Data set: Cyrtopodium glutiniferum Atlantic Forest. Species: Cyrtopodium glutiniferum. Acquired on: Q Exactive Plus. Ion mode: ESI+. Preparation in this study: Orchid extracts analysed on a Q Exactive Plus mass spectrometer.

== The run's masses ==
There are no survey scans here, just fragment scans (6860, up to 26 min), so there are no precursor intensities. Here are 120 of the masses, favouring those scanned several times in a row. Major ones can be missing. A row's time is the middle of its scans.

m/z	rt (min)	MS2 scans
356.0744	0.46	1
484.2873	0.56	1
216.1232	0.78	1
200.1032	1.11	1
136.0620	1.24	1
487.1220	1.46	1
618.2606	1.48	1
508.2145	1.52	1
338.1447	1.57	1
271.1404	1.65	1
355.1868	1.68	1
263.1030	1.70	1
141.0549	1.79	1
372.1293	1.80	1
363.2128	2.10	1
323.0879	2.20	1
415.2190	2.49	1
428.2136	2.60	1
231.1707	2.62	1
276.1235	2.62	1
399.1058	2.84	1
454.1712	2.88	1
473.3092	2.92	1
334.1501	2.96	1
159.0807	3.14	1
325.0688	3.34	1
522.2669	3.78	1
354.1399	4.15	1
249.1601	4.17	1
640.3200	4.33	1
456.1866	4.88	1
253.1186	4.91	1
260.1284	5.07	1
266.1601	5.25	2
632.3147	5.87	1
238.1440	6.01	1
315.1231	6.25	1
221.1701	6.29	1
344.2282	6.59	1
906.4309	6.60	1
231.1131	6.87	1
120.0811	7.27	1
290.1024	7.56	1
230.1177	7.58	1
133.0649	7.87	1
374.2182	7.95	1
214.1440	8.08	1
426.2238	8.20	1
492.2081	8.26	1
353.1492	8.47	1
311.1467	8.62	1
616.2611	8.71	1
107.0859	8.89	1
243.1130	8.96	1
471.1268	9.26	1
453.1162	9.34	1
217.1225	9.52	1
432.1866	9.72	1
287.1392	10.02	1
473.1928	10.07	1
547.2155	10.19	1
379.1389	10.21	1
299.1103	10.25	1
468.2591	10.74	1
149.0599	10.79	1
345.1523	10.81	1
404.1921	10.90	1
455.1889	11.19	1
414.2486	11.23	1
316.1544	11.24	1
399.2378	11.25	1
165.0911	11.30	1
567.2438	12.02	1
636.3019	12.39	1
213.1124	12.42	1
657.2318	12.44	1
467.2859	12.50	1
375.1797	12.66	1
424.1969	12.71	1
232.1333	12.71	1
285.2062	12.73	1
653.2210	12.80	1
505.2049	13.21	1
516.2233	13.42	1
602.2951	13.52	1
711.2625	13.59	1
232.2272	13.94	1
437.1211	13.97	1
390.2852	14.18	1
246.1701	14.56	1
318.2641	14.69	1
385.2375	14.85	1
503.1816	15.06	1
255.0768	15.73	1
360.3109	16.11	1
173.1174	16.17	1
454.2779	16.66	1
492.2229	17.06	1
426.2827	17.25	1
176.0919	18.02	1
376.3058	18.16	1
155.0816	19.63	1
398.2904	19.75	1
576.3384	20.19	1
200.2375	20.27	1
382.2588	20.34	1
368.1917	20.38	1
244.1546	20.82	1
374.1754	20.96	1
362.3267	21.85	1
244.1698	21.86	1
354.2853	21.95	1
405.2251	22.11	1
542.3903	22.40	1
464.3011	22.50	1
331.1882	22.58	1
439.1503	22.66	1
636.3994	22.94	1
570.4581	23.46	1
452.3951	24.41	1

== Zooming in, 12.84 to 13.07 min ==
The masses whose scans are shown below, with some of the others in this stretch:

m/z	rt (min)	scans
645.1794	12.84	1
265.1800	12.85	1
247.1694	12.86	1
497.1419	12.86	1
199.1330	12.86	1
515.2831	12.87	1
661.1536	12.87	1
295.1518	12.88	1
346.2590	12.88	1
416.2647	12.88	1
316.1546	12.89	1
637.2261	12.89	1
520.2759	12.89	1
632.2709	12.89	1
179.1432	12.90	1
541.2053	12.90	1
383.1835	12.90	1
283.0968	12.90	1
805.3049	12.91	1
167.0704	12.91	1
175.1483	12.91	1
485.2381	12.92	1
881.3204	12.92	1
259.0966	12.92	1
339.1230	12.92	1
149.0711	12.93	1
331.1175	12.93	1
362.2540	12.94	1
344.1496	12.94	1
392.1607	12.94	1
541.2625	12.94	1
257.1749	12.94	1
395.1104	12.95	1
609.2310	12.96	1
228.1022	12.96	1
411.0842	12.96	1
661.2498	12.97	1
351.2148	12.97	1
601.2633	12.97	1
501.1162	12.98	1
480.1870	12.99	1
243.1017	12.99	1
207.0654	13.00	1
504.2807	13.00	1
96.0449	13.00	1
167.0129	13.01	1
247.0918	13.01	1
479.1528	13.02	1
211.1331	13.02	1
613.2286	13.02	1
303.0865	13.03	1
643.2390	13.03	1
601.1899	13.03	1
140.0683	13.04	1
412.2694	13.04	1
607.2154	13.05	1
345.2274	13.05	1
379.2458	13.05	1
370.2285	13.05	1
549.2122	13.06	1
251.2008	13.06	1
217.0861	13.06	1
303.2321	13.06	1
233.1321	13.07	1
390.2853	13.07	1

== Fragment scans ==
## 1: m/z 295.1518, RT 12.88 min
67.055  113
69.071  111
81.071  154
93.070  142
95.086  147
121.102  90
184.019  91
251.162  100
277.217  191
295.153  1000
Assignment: Precursor loses CO2 to 251.162. Tentative composition C14H24NaO5+.

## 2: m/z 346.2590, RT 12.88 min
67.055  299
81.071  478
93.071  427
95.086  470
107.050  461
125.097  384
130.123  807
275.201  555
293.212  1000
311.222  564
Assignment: Ion formula C18H36NO5+; adduct and structure open.

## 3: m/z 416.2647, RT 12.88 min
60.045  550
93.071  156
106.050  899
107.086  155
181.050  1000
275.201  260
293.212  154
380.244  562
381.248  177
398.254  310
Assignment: Precursor loses 2 H2O to 380.244. C21H38NO7+; most likely C21H37NO7 as [M+H]+. No structure assigned.

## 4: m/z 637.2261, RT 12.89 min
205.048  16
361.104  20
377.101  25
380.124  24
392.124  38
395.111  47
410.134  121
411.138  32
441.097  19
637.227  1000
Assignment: C32H38NaO12+; most likely C32H38O12 as [M+Na]+. No structure assigned.
Candidates for C32H38O12 [M+Na]+, with the chance of each:
  COc1cc(C(O)C(CO)Oc2c(OC)cc(C3Oc4c(OC)cc(C=CCO)cc4C3CO)cc2OC)cc(OC)c1O (in silico), p=0.19
  something else, p=0.81

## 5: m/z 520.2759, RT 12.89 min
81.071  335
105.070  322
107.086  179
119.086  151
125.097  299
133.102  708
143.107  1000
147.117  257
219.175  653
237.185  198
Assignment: Ion formula C24H42NO11+; adduct and structure open.

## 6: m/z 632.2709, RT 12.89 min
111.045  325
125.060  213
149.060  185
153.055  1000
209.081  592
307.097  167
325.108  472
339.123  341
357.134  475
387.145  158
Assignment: Elutes with scan 4, and the two masses fit one molecule, C32H38O12, as [M+Na]+ there and [M+NH4]+ here. The ion is then C32H42NO12+.
Candidates for C32H38O12 [M+NH4]+, with the chance of each:
  buddlenol C, COc1cc(C(O)C(CO)Oc2c(OC)cc(C3OCC4C(c5cc(OC)c(O)c(OC)c5)OCC34)cc2OC)ccc1O, p=0.10
  something else, p=0.90

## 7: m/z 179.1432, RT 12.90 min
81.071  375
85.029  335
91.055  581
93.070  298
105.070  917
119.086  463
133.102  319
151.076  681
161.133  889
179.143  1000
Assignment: Ion formula C12H19O+; adduct and structure open.

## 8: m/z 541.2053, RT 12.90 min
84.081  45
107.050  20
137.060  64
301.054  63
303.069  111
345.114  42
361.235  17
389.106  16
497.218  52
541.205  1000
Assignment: Precursor loses CO2 to 497.218. Low-mass fragments fit 107.050 C7H7O+, 84.081 C5H10N+. Commonly read as 84.081 (lysine or pipecolate immonium), though other structures fit. Formula: undetermined. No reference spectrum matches.

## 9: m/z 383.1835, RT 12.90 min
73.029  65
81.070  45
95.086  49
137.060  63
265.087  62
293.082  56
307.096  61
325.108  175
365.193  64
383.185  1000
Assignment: Low-mass fragments fit 137.060 C8H9O2+, 95.086 C7H11+, 81.070 C6H9+, 73.029 C3H5O2+. Formula: undetermined. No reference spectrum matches.

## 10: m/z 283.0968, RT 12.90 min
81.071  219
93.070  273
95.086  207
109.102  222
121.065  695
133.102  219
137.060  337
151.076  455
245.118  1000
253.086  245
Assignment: Tentative composition C17H15O4+.

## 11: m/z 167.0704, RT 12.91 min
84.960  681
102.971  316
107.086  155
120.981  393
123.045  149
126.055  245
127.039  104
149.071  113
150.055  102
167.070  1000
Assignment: Tentative composition C9H11O3+. Some main peaks are unassigned, so the spectrum may be mixed.

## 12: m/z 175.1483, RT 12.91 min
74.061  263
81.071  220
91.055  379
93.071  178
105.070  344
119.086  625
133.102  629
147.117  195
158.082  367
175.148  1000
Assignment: Precursor loses C2H4 to 147.117, C3H6 to 133.102, C4H8 to 119.086. Low-mass fragments fit 133.102 C10H13+, 119.086 C9H11+, 105.070 C8H9+, 91.055 C7H7+, 81.071 C6H9+. Commonly read as 91.055 (benzyl or tropylium), though other structures fit. Formula: undetermined. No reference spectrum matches.

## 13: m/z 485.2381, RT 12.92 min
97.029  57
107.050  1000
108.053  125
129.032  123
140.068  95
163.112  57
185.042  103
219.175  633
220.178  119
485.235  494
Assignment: Tentative composition C24H37O10+. The call may need more than this one scan.

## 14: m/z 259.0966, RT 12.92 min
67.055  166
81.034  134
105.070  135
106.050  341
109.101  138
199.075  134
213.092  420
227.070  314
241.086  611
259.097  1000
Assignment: Ion formula C15H15O4+; adduct and structure open.

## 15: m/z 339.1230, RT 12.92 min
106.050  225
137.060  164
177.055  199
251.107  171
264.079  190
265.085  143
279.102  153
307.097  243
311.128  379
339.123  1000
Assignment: Ion formula C20H19O5+; adduct and structure open.

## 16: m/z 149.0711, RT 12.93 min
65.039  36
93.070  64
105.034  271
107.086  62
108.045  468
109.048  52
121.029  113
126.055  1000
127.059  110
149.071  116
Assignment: Tentative composition C8H9N2O+.

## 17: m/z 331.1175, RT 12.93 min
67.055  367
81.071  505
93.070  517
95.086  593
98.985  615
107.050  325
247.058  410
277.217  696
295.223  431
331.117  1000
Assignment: C18H19O6+; most likely C18H18O6 as [M+H]+. No structure assigned. A better scan would help confirm this.

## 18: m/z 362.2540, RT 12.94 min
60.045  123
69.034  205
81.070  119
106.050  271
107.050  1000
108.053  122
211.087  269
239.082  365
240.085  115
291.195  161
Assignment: Tentative composition C18H36NO6+.

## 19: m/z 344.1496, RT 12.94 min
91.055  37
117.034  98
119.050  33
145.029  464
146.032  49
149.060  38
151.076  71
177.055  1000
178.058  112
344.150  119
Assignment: Neutral formula C19H21NO5 ([M+H]+); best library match n-feruloyl-3-methoxytyramine, SMILES COc1cc(C=CC(O)=NCCc2ccc(O)c(OC)c2)ccc1O. (Phenylpropanoids and polyketides / Cinnamic acids and derivatives)

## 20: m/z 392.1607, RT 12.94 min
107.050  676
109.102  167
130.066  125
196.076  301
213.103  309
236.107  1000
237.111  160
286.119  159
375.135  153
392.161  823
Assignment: C22H22N3O4+; most likely C22H21N3O4 as [M+H]+. No structure assigned.

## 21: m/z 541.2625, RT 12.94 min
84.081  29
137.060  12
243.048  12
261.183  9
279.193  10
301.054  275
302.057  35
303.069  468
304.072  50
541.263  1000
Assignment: C25H42NaO11+; most likely C25H42O11 as [M+Na]+. No structure assigned.

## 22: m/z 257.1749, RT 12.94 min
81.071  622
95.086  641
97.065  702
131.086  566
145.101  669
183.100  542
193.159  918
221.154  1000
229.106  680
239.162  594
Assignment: C14H25O4+; most likely C14H24O4 as [M+H]+. No structure assigned.

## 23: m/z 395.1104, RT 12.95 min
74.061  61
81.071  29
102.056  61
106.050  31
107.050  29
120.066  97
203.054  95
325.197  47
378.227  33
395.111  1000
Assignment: Tentative composition C20H20NaO7+. A better scan would help confirm this.

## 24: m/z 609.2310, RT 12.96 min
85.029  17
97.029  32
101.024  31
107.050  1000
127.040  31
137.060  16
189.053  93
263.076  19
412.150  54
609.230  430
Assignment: C31H38NaO11+; most likely C31H38O11 as [M+Na]+. No structure assigned.

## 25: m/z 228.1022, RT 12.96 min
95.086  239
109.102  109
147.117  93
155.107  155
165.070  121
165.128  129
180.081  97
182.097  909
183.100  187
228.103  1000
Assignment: Tentative composition C14H14NO2+.

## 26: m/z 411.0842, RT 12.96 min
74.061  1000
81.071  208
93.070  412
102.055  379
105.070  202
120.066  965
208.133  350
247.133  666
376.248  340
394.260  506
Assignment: Low-mass fragments fit 120.066 C4H10NO3+, 102.055 C4H8NO2+, 93.070 C7H9+, 81.071 C6H9+, 74.061 C3H8NO+. Formula: undetermined. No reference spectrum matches.

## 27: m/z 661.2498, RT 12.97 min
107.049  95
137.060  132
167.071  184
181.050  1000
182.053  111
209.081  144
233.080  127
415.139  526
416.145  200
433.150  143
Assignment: C33H41O14+; most likely C33H40O14 as [M+H]+. No structure assigned. Class: Furanoid lignans.

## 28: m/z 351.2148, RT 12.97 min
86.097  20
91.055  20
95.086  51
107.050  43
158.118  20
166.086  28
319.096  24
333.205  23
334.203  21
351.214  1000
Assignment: Precursor loses H2O to 333.205. Low-mass fragments fit 158.118 C8H16NO2+, 107.050 C7H7O+, 95.086 C7H11+, 91.055 C7H7+, 86.097 C5H12N+. Commonly read as 91.055 (benzyl or tropylium), 86.097 (leucine or isoleucine immonium), though other structures fit. Formula: undetermined. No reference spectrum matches.

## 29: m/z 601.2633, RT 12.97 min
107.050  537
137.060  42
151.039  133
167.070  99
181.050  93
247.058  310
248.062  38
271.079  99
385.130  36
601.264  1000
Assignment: Tentative composition C30H42NaO11+.

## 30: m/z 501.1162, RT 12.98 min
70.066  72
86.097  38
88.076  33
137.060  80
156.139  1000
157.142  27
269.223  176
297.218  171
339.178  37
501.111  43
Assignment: Low-mass fragments fit 156.139 C9H18NO+, 70.066 C4H8N+. Formula: undetermined. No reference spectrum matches.

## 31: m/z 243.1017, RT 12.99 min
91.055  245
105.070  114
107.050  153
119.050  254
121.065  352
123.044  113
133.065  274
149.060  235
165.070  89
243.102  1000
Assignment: [M+H]+ of C15H14O3; probably Pinostilbene, COc1cc(O)cc(C=Cc2ccc(O)cc2)c1 or a near isomer. Class: Stilbenes.
Candidates for C15H14O3 [M+H]+, with the chance of each:
  Pinostilbene, COc1cc(O)cc(C=Cc2ccc(O)cc2)c1, p=0.22
  3-[2-(2-hydroxyphenyl)ethenyl]-5-methoxyphenol, COc1cc(O)cc(C=Cc2ccccc2O)c1, p=0.11
  Desoxyrhapontigenin, COc1ccc(C=Cc2cc(O)cc(O)c2)cc1, p=0.05
  3-[(E)-2-(3-hydroxyphenyl)ethenyl]-5-methoxyphenol, COc1cc(O)cc(C=Cc2cccc(O)c2)c1, p=0.03
  something else, p=0.59

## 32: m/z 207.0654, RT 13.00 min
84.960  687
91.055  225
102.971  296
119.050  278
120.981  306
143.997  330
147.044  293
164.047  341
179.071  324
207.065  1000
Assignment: Precursor loses CO to 179.071, C2H4O2 to 147.044. Ion formula C11H11O4+; adduct and structure open.

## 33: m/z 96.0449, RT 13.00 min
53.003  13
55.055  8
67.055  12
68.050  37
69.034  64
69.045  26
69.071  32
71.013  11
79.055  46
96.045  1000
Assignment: Precursor loses HCN to 69.034, CO to 68.050. Tentative composition C5H6NO+.

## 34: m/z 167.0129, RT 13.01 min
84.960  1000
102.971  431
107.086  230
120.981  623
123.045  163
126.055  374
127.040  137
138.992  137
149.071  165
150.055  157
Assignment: Formula: undetermined. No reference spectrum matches.

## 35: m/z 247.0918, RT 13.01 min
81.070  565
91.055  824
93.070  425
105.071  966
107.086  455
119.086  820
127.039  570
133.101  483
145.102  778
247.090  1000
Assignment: Low-mass fragments fit 145.102 C11H13+, 127.039 C6H7O3+, 119.086 C9H11+, 105.071 C8H9+, 91.055 C7H7+. Commonly read as 91.055 (benzyl or tropylium), though other structures fit. Formula: undetermined. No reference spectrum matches.

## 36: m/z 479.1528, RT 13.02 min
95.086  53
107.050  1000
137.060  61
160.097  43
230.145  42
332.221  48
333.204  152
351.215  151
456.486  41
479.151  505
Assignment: Low-mass fragments fit 107.050 C7H7O+, 95.086 C7H11+. Formula: undetermined. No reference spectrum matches.

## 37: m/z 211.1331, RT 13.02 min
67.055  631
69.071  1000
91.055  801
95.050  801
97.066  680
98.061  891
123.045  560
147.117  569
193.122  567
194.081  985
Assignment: Precursor loses H2O to 193.122, CH2O2 + H2O to 147.117. C12H19O3+; most likely C12H18O3 as [M+H]+. No structure assigned.

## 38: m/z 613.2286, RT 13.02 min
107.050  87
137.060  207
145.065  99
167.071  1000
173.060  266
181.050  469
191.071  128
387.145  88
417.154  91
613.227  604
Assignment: Low-mass fragments fit 107.050 C7H7O+. Formula: undetermined. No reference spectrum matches. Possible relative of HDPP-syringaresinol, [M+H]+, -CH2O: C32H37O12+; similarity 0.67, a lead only.

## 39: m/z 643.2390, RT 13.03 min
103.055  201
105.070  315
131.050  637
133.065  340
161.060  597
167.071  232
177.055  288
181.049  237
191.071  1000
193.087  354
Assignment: C33H39O13+; most likely C33H38O13 as [M+H]+. No structure assigned.

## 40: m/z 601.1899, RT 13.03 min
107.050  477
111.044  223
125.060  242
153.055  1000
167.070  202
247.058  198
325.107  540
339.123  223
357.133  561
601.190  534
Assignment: C28H34NaO13+; most likely C28H34O13 as [M+Na]+. No structure assigned. A better scan would help confirm this.

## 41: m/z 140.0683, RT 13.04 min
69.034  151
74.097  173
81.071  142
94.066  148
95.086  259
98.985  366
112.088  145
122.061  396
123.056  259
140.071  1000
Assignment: Formula: undetermined. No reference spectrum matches.

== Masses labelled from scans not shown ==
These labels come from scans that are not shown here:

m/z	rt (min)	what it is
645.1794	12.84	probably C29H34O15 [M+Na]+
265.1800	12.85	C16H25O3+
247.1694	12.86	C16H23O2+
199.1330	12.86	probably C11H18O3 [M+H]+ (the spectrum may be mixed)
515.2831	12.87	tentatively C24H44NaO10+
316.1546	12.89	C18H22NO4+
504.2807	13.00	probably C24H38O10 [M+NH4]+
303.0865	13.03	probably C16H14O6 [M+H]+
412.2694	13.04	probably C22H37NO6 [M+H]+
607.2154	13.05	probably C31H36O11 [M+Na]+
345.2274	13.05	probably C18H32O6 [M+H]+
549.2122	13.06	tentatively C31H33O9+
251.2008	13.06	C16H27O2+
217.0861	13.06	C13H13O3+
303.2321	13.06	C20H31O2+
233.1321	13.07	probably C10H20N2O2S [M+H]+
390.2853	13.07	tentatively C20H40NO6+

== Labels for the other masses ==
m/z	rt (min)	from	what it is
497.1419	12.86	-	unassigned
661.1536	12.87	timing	probably [M+K]+ of the molecule that gives 645.1794 (C29H34O15)
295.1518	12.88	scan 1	tentatively C14H24NaO5+
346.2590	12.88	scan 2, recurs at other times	C18H36NO5+ (perhaps background, or a peak's tail)
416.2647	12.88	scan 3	probably C21H37NO7 [M+H]+
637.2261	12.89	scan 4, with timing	probably [M+Na]+ of the molecule that gives 632.2709 (C32H38O12)
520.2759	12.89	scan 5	C24H42NO11+
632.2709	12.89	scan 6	probably C32H38O12 [M+NH4]+
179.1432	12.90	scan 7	C12H19O+
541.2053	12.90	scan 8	unassigned
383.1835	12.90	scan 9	unassigned
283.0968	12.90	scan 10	tentatively C17H15O4+
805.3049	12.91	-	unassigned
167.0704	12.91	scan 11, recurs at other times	tentatively C9H11O3+ (the spectrum may be mixed) (perhaps background, or a peak's tail)
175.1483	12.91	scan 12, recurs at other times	unassigned (perhaps background, or a peak's tail)
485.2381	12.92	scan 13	tentatively C24H37O10+
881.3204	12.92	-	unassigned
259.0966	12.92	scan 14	C15H15O4+
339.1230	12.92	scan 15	C20H19O5+
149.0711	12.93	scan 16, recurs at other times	tentatively C8H9N2O+ (perhaps background, or a peak's tail)
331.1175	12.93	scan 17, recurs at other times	probably C18H18O6 [M+H]+ (perhaps background, or a peak's tail)
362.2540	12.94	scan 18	tentatively C18H36NO6+
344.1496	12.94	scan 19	putatively n-feruloyl-3-methoxytyramine, C19H21NO5 [M+H]+
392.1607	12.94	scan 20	probably C22H21N3O4 [M+H]+
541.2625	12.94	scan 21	probably C25H42O11 [M+Na]+
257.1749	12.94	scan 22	probably C14H24O4 [M+H]+
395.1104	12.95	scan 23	tentatively C20H20NaO7+
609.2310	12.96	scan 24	probably C31H38O11 [M+Na]+
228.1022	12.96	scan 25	tentatively C14H14NO2+
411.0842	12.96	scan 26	unassigned
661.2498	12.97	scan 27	probably C33H40O14 [M+H]+
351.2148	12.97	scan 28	unassigned
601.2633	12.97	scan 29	tentatively C30H42NaO11+
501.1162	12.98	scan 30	unassigned
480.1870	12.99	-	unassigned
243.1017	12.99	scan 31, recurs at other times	likely Pinostilbene or an isomer, C15H14O3 [M+H]+ (perhaps background, or a peak's tail)
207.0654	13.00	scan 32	C11H11O4+
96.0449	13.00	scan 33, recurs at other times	tentatively C5H6NO+ (perhaps background, or a peak's tail)
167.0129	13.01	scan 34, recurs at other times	unassigned (perhaps background, or a peak's tail)
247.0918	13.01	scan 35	unassigned
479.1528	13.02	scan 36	unassigned
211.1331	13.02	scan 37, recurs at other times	probably C12H18O3 [M+H]+ (perhaps background, or a peak's tail)
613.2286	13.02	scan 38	unassigned
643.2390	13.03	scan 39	probably C33H38O13 [M+H]+
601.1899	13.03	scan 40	probably C28H34O13 [M+Na]+
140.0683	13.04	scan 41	unassigned
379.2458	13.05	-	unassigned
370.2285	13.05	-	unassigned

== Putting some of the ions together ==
- At 12.84 min, 2 masses probably come from one molecule, C29H34O15: 645.1794 [M+Na]+ and 661.1536 [M+K]+.
- At 12.89 min, 2 masses probably come from one molecule, C32H38O12: 632.2709 [M+NH4]+ and 637.2261 [M+Na]+.